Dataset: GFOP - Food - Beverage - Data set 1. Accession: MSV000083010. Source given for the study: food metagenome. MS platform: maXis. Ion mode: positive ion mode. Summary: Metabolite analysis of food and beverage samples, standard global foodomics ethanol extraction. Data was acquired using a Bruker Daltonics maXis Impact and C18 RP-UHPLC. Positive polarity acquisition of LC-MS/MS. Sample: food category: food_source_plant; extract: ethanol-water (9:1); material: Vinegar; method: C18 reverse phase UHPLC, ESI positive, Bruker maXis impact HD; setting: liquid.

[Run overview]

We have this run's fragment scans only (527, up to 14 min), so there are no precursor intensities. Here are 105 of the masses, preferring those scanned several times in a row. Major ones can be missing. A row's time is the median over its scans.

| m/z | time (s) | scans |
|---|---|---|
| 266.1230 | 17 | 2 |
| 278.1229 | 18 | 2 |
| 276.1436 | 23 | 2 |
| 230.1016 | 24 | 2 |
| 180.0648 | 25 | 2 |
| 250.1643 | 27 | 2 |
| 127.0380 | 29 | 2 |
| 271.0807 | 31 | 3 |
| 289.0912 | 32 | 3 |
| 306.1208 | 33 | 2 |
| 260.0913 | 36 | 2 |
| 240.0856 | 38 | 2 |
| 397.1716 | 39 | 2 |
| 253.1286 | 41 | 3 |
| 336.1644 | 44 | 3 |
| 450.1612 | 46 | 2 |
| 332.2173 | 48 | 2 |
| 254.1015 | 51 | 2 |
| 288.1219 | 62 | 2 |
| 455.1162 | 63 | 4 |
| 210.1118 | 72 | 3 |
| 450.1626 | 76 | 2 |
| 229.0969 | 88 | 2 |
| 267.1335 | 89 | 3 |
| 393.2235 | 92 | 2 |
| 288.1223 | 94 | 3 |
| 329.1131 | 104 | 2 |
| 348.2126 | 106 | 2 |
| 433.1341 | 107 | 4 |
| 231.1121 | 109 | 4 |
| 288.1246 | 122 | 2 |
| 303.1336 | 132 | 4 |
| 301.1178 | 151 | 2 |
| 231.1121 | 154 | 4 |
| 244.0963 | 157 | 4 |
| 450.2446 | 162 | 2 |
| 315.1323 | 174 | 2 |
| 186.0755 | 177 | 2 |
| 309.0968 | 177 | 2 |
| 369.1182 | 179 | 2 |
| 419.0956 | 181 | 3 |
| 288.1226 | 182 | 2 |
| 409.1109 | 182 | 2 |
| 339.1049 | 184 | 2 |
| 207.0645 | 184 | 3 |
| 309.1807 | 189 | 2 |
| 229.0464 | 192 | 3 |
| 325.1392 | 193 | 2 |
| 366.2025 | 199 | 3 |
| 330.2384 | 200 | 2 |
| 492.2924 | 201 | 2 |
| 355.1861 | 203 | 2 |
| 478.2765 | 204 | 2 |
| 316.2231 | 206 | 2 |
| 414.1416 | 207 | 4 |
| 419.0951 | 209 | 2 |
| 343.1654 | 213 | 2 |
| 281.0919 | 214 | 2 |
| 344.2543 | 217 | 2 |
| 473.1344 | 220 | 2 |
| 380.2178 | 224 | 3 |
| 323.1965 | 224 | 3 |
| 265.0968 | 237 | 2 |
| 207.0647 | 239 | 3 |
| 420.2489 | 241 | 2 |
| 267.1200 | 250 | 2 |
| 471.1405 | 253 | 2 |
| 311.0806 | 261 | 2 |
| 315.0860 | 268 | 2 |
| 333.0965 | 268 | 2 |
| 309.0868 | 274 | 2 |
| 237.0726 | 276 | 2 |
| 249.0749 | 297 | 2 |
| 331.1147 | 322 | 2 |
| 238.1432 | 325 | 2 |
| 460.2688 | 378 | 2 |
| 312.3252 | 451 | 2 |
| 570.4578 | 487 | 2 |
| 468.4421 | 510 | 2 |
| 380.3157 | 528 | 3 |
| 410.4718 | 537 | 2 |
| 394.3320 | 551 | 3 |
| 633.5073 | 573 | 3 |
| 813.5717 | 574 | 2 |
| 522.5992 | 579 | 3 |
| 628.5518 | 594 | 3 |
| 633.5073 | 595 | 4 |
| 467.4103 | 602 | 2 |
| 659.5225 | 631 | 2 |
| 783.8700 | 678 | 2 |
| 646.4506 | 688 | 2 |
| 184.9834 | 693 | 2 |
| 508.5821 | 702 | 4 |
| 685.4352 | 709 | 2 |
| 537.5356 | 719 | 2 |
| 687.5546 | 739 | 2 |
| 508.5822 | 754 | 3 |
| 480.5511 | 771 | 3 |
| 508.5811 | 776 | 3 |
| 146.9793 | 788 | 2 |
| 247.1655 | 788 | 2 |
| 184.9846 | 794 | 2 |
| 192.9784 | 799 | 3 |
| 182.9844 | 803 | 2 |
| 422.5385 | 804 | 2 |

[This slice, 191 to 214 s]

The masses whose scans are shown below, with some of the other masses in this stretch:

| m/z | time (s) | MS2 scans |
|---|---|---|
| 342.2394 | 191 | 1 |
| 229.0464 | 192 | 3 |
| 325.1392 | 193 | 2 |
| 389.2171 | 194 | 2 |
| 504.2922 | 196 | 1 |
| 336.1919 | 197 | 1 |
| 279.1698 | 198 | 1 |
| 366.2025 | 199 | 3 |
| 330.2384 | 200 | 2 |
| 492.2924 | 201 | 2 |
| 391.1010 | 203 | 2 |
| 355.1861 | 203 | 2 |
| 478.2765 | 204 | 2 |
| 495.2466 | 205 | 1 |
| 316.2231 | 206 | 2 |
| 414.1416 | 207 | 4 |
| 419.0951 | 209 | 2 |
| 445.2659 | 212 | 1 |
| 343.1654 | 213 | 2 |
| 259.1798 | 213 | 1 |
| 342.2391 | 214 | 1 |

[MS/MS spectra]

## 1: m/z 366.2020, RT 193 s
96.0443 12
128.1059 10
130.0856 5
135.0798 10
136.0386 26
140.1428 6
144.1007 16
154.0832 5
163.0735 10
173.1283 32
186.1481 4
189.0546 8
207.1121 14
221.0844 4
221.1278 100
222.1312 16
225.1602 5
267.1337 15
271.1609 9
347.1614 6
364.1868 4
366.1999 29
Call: Tentative composition C18H28N3O5+.
Peak formulas, by exact mass:
- 366.1999 C18H28N3O5+ (precursor)
- 267.1337 C13H19N2O4+ (loss of C5H9NO)
- 225.1602 C12H21N2O2+
- 221.1278 C12H17N2O2+
- 207.1121 C11H15N2O2+
- 189.0546 C11H9O3+
- 173.1283 C8H17N2O2+
- 163.0735 C10H11O2+
- 144.1007 C7H14NO2+
- 140.1428 C9H18N+
- 136.0386 C7H6NO2+
- 135.0798 C9H11O+
- 130.0856 C6H12NO2+
- 128.1059 C7H14NO+
- 96.0443 C5H6NO+

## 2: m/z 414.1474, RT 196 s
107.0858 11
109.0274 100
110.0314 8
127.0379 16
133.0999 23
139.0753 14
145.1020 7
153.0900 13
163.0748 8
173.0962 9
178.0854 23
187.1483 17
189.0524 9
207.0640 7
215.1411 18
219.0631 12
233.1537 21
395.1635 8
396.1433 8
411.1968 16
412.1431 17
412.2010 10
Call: Fragments with one fitting formula: 107.0858 C8H11+. Ranked ion formulas (unconfirmed): C21H24N3O4S+ 0.46.

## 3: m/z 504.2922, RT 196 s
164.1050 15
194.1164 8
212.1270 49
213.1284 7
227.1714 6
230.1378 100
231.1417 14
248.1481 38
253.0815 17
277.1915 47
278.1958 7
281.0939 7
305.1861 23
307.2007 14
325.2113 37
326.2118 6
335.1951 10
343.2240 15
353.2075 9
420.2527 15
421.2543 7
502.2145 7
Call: C23H42N3O9+; most likely C23H41N3O9 as [M+H]+. No structure assigned.
Peak formulas, by exact mass:
- 353.2075 C18H29N2O5+
- 325.2113 C17H29N2O4+
- 307.2007 C17H27N2O3+
- 253.0815 C11H13N2O5+
- 248.1481 C11H22NO5+
- 230.1378 C11H20NO4+
- 212.1270 C11H18NO3+
- 194.1164 C11H16NO2+
- 164.1050 C10H14NO+
Candidates for C23H41N3O9 [M+H]+, with the chance of each:
- CC(C)CC(NCC(=O)C(O)C(O)C(O)CO)C(=O)NC(CC(C)C)C(=O)N1CCCC1C(=O)O (in silico) 0.12
- other 0.88

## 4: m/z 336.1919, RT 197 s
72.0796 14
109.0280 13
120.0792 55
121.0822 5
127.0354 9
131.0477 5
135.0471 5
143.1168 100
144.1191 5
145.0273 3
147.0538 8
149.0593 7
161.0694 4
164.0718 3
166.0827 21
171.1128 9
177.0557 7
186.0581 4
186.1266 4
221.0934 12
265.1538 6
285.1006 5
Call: Tentatively Ala-Val-Phe, CC(N)C(=O)NC(C(=O)NC(Cc1ccccc1)C(=O)O)C(C)C or a related isomer (C17H25N3O4, [M+H]+). Class: Polypeptides.
Peak formulas, by exact mass:
- 265.1538 C14H21N2O3+ (loss of C3H5NO)
- 171.1128 C8H15N2O2+
- 166.0827 C4H12N3O4+
- 149.0593 C9H9O2+
- 147.0538 C8H7N2O+
- 143.1168 C7H15N2O+
- 131.0477 C9H7O+
- 120.0792 C8H10N+
- 109.0280 C6H5O2+
- 72.0796 C4H10N+
Candidates for C17H25N3O4 [M+H]+, with the chance of each:
- Ala-Val-Phe, CC(N)C(=O)NC(C(=O)NC(Cc1ccccc1)C(=O)O)C(C)C 0.24
- Val-Ala-Phe, CC(NC(=O)C(N)C(C)C)C(=O)NC(Cc1ccccc1)C(=O)O 0.07
- other 0.69

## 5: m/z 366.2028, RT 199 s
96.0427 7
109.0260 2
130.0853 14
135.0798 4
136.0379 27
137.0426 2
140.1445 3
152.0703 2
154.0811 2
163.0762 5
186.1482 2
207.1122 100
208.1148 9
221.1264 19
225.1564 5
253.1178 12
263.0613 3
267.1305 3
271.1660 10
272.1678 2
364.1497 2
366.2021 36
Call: Tentative composition C18H28N3O5+.
Peak formulas, by exact mass:
- 366.2021 C18H28N3O5+ (precursor)
- 253.1178 C12H17N2O4+
- 221.1264 C12H17N2O2+
- 207.1122 C11H15N2O2+
- 136.0379 C7H6NO2+
- 135.0798 C9H11O+
- 130.0853 C6H12NO2+
- 96.0427 C5H6NO+

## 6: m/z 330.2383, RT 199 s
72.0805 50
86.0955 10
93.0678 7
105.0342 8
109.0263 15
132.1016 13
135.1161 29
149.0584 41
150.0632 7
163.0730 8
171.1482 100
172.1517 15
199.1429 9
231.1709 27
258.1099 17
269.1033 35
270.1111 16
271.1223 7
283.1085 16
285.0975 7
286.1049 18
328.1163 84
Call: Tentative composition C16H32N3O4+.
Peak formulas, by exact mass:
- 231.1709 C11H23N2O3+ (loss of C5H9NO)
- 199.1429 C10H19N2O2+
- 171.1482 C9H19N2O+
- 149.0584 C9H9O2+
- 135.1161 C10H15+
- 132.1016 C6H14NO2+
- 105.0342 C7H5O+
- 86.0955 C5H12N+
- 72.0805 C4H10N+
Candidates for C16H31N3O4 [M+H]+, with the chance of each:
- Val-Val-Ile, CCC(C)C(NC(=O)C(NC(=O)C(N)C(C)C)C(C)C)C(=O)O 0.16
- Val-Val-Leu, CC(C)CC(NC(=O)C(NC(=O)C(N)C(C)C)C(C)C)C(=O)O 0.04
- other 0.80

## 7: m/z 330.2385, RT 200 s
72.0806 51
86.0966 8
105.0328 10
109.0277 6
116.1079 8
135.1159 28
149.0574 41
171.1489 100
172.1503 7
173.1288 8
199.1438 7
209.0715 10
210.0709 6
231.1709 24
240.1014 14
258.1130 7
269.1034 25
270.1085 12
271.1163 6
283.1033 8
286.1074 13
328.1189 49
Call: C16H32N3O4+; most likely C16H31N3O4 as [M+H]+. No structure assigned.
Peak formulas, by exact mass:
- 231.1709 C11H23N2O3+ (loss of C5H9NO)
- 199.1438 C10H19N2O2+
- 173.1288 C8H17N2O2+
- 171.1489 C9H19N2O+
- 135.1159 C10H15+
- 109.0277 C6H5O2+
- 105.0328 C7H5O+
- 86.0966 C5H12N+
- 72.0806 C4H10N+
Candidates for C16H31N3O4 [M+H]+, with the chance of each:
- Val-Val-Ile, CCC(C)C(NC(=O)C(NC(=O)C(N)C(C)C)C(C)C)C(=O)O 0.21
- Val-Val-Leu, CC(C)CC(NC(=O)C(NC(=O)C(N)C(C)C)C(C)C)C(=O)O 0.04
- COC(=O)C(NC(=O)C(NC(=O)C(N)C(C)C)C(C)C)C(C)C 0.03
- other 0.72

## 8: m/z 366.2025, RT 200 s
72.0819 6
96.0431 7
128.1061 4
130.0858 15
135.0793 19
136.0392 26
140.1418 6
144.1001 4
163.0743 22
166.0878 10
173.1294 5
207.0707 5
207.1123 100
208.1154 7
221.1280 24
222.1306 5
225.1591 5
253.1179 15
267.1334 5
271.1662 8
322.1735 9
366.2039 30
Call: Tentative composition C18H28N3O5+.
Peak formulas, by exact mass:
- 366.2039 C18H28N3O5+ (precursor)
- 322.1735 C16H24N3O4+ (loss of C2H4O)
- 267.1334 C13H19N2O4+ (loss of C5H9NO)
- 253.1179 C12H17N2O4+
- 225.1591 C12H21N2O2+
- 221.1280 C12H17N2O2+
- 207.1123 C11H15N2O2+
- 163.0743 C10H11O2+
- 140.1418 C9H18N+
- 136.0392 C7H6NO2+
- 135.0793 C9H11O+
- 130.0858 C6H12NO2+
- 96.0431 C5H6NO+

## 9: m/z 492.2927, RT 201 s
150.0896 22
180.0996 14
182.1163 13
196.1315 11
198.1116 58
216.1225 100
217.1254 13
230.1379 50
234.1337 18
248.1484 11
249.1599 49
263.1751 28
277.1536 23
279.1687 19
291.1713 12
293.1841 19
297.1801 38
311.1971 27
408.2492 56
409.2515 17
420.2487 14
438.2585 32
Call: Losses from the precursor: 3 H2O to 438.2585.

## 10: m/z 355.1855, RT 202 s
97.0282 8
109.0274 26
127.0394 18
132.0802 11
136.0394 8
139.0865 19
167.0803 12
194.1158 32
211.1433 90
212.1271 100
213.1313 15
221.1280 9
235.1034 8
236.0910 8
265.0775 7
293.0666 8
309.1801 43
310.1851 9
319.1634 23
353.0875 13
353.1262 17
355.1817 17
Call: C17H27N2O6+; most likely C17H26N2O6 as [M+H]+. No structure assigned.
Peak formulas, by exact mass:
- 355.1817 C17H27N2O6+ (precursor)
- 319.1634 C17H23N2O4+ (loss of 2 H2O)
- 309.1801 C16H25N2O4+ (loss of CH2O2)
- 236.0910 C12H14NO4+
- 221.1280 C12H17N2O2+
- 212.1271 C11H18NO3+
- 211.1433 C11H19N2O2+
- 194.1158 C11H16NO2+
- 167.0803 C8H11N2O2+
- 139.0865 C7H11N2O+
- 136.0394 C7H6NO2+
- 132.0802 C9H10N+
- 127.0394 C6H7O3+
- 109.0274 C6H5O2+
- 97.0282 C5H5O2+
Candidates for C17H26N2O6 [M+H]+, with the chance of each:
- CC(C)CC1C(=O)N2CCCC2C2(O)OC(C(=O)O)(C(C)C)C(=O)N12 0.20
- other 0.80

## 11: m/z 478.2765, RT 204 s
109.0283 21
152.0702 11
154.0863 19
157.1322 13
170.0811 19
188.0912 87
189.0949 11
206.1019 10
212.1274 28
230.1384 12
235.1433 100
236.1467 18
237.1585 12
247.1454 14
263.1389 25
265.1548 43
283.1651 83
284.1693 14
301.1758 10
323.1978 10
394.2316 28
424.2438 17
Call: Losses from the precursor: 3 H2O to 424.2438.

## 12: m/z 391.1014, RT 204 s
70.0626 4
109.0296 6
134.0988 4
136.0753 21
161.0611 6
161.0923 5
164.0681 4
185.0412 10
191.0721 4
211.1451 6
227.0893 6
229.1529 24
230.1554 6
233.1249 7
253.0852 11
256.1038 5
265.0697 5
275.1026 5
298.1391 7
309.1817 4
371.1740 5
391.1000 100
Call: Composition C17H20NaO9+; not identified further. A better scan would help confirm this.

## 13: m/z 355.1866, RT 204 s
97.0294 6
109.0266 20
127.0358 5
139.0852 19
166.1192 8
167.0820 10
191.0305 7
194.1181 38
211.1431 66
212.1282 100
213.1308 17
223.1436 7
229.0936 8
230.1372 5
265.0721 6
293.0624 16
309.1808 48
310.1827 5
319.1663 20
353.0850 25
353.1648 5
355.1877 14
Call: C17H27N2O6+; most likely C17H26N2O6 as [M+H]+. No structure assigned.
Peak formulas, by exact mass:
- 355.1877 C17H27N2O6+ (precursor)
- 319.1663 C17H23N2O4+ (loss of 2 H2O)
- 309.1808 C16H25N2O4+ (loss of CH2O2)
- 230.1372 C11H20NO4+
- 223.1436 C12H19N2O2+
- 212.1282 C11H18NO3+
- 211.1431 C11H19N2O2+
- 194.1181 C11H16NO2+
- 191.0305 C5H7N2O6+
- 167.0820 C8H11N2O2+
- 139.0852 C7H11N2O+
- 109.0266 C6H5O2+
Candidates for C17H26N2O6 [M+H]+, with the chance of each:
- CC(C)CC1C(=O)N2CCCC2C2(O)OC(C(=O)O)(C(C)C)C(=O)N12 0.21
- other 0.79

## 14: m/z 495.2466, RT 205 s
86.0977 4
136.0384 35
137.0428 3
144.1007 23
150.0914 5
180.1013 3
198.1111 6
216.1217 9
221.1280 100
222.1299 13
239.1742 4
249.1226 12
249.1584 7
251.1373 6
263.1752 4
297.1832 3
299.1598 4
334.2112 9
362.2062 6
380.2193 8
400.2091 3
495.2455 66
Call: Tentative composition C22H39O12+. A better scan would help confirm this. Much of the strong signal is not assigned to this ion.

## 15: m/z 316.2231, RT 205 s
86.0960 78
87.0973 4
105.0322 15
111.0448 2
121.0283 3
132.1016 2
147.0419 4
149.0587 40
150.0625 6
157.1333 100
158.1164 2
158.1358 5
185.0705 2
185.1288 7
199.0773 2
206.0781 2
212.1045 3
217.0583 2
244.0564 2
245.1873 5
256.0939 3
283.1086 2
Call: C15H30N3O4+; most likely C15H29N3O4 as [M+H]+. No structure assigned.
Peak formulas, by exact mass:
- 185.1288 C9H17N2O2+
- 157.1333 C8H17N2O+
- 149.0587 C9H9O2+
- 105.0322 C7H5O+
- 86.0960 C5H12N+
Candidates for C15H29N3O4 [M+H]+, with the chance of each:
- Ala-Ile-Ile, CCC(C)C(NC(=O)C(NC(=O)C(C)N)C(C)CC)C(=O)O 0.08
- Ala-Ile-Leu, CCC(C)C(NC(=O)C(C)N)C(=O)NC(CC(C)C)C(=O)O 0.06
- Ala-Leu-Ile, CCC(C)C(NC(=O)C(CC(C)C)NC(=O)C(C)N)C(=O)O 0.05
- Ala-Leu-Leu, CC(C)CC(NC(=O)C(CC(C)C)NC(=O)C(C)N)C(=O)O 0.03
- other 0.78

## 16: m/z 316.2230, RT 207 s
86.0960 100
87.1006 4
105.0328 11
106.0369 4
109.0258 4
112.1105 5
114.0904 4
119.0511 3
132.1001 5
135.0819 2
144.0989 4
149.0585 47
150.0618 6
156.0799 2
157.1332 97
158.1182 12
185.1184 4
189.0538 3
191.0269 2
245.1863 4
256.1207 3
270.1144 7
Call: C15H30N3O4+; most likely C15H29N3O4 as [M+H]+. No structure assigned.
Peak formulas, by exact mass:
- 245.1863 C12H25N2O3+ (loss of C3H5NO)
- 157.1332 C8H17N2O+
- 149.0585 C9H9O2+
- 132.1001 C6H14NO2+
- 112.1105 C7H14N+
- 105.0328 C7H5O+
- 86.0960 C5H12N+
Candidates for C15H29N3O4 [M+H]+, with the chance of each:
- Ala-Leu-Leu, CC(C)CC(NC(=O)C(CC(C)C)NC(=O)C(C)N)C(=O)O 0.12
- Ala-Leu-Ile, CCC(C)C(NC(=O)C(CC(C)C)NC(=O)C(C)N)C(=O)O 0.05
- Ala-Ile-Ile, CCC(C)C(NC(=O)C(NC(=O)C(C)N)C(C)CC)C(=O)O 0.04
- Ala-Ile-Leu, CCC(C)C(NC(=O)C(C)N)C(=O)NC(CC(C)C)C(=O)O 0.04
- other 0.75

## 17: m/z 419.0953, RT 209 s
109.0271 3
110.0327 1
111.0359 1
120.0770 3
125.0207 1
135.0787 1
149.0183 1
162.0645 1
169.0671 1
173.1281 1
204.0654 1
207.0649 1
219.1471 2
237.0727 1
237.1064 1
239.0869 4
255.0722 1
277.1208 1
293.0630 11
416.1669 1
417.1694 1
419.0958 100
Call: C18H20NaO10+; most likely C18H20O10 as [M+Na]+. No structure assigned. This ion alone may not settle the call.
Peak formulas, by exact mass:
- 419.0958 C18H20NaO10+ (precursor)
- 239.0869 C10H16NaO5+
- 207.0649 C11H11O4+
- 125.0207 C4H6NaO3+
- 109.0271 C6H5O2+

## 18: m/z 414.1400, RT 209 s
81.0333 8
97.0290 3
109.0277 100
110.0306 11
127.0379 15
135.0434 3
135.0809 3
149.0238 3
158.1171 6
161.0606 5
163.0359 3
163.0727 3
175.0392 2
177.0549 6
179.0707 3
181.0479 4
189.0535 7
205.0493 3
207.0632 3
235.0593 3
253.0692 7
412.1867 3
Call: Comes out with scan 17, and the two masses fit one molecule, C18H20O10, as [M+Na]+ there and [M+NH4]+ here. So this ion is probably C18H24NO10+.
Peak formulas, by exact mass:
- 253.0692 C12H13O6+
- 189.0535 C11H9O3+
- 177.0549 C10H9O3+
- 158.1171 C8H16NO2+
- 127.0379 C6H7O3+
- 109.0277 C6H5O2+
- 81.0333 C5H5O+

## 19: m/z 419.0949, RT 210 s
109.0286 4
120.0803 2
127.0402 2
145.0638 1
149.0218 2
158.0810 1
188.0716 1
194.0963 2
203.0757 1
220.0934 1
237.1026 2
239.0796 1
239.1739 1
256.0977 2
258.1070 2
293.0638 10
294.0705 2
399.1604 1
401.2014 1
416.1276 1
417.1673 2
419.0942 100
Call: Fragments with one fitting formula: 120.0803 C8H10N+, 109.0286 C6H5O2+. Commonly read as 120.0803 (phenylalanine immonium), though other structures fit.

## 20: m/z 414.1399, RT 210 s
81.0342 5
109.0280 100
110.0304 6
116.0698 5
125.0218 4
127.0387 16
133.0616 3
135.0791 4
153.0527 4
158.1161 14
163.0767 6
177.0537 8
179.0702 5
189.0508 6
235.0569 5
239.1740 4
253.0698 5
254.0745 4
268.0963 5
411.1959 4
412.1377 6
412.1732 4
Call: Comes out with scan 17, and together they fit one molecule, C18H20O10, as [M+Na]+ there and [M+NH4]+ here. The ion is then C18H24NO10+.
Peak formulas, by exact mass:
- 268.0963 C16H14NO3+
- 253.0698 C12H13O6+
- 179.0702 C10H11O3+
- 177.0537 C10H9O3+
- 158.1161 C8H16NO2+
- 127.0387 C6H7O3+
- 109.0280 C6H5O2+
- 81.0342 C5H5O+

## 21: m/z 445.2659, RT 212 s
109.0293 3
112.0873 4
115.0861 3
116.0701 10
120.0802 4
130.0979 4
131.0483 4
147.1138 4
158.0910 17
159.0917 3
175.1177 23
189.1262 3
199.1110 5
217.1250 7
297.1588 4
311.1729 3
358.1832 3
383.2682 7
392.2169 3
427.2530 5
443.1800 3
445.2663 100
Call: C20H37N4O7+; most likely C20H36N4O7 as [M+H]+. No structure assigned. A better scan would help confirm this.
Peak formulas, by exact mass:
- 445.2663 C20H37N4O7+ (precursor)
- 427.2530 C20H35N4O6+ (loss of H2O)
- 392.2169 C20H30N3O5+ (loss of 2 H2O + NH3)
- 358.1832 C17H28NO7+ (loss of C3H9N3)
- 311.1729 C19H23N2O2+
- 297.1588 C18H21N2O2+
- 199.1110 C14H15O+
- 189.1262 C13H17O+
- 175.1177 C6H15N4O2+
- 158.0910 C6H12N3O2+
- 131.0483 C9H7O+
- 120.0802 C8H10N+
- 116.0701 C5H10NO2+
- 115.0861 C5H11N2O+
- 112.0873 C5H10N3+
- 109.0293 C6H5O2+
Candidates for C20H36N4O7 [M+H]+, with the chance of each:
- CC(C)CC(NC(=O)C(CC(=O)O)NC(=O)C(NC(=O)C(N)C(C)C)C(C)C)C(=O)O (in silico) 0.15
- CCC(C)C(NC(=O)C(CC(=O)O)NC(=O)C(NC(=O)C(N)C(C)C)C(C)C)C(=O)O (in silico) 0.04
- other 0.81

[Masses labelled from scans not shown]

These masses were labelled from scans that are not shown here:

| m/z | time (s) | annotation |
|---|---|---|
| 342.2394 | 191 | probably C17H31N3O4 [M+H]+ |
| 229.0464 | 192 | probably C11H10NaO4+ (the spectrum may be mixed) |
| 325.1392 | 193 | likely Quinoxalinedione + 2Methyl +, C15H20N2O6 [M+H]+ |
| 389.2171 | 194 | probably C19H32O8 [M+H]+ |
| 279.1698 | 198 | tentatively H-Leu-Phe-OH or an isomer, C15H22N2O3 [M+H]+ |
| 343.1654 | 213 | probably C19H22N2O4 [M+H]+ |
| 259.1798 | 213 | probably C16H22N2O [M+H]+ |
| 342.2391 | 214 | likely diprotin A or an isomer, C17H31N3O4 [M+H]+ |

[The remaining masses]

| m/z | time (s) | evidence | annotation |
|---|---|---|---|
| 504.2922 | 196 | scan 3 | probably C23H41N3O9 [M+H]+ |
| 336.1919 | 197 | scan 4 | tentatively Ala-Val-Phe or an isomer, C17H25N3O4 [M+H]+ |
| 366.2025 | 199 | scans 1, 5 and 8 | tentatively C18H28N3O5+ |
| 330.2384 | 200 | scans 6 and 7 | probably C16H31N3O4 [M+H]+ |
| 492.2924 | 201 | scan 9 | no label |
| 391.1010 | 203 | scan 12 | probably C17H20NaO9+ |
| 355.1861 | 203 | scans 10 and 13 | probably C17H26N2O6 [M+H]+ |
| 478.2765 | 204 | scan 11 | no label |
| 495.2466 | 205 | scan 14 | tentatively C22H39O12+ (the spectrum may be mixed) |
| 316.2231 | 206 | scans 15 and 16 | probably C15H29N3O4 [M+H]+ |
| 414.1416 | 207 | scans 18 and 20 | probably C18H20O10 [M+NH4]+ |
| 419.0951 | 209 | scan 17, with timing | probably [M+Na]+ of the molecule that gives 414.1416 (C18H20O10) |
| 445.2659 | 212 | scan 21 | probably C20H36N4O7 [M+H]+ |

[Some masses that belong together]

- At 207 s, 2 masses probably come from one molecule, C18H20O10: 414.1416 [M+NH4]+ and 419.0951 [M+Na]+.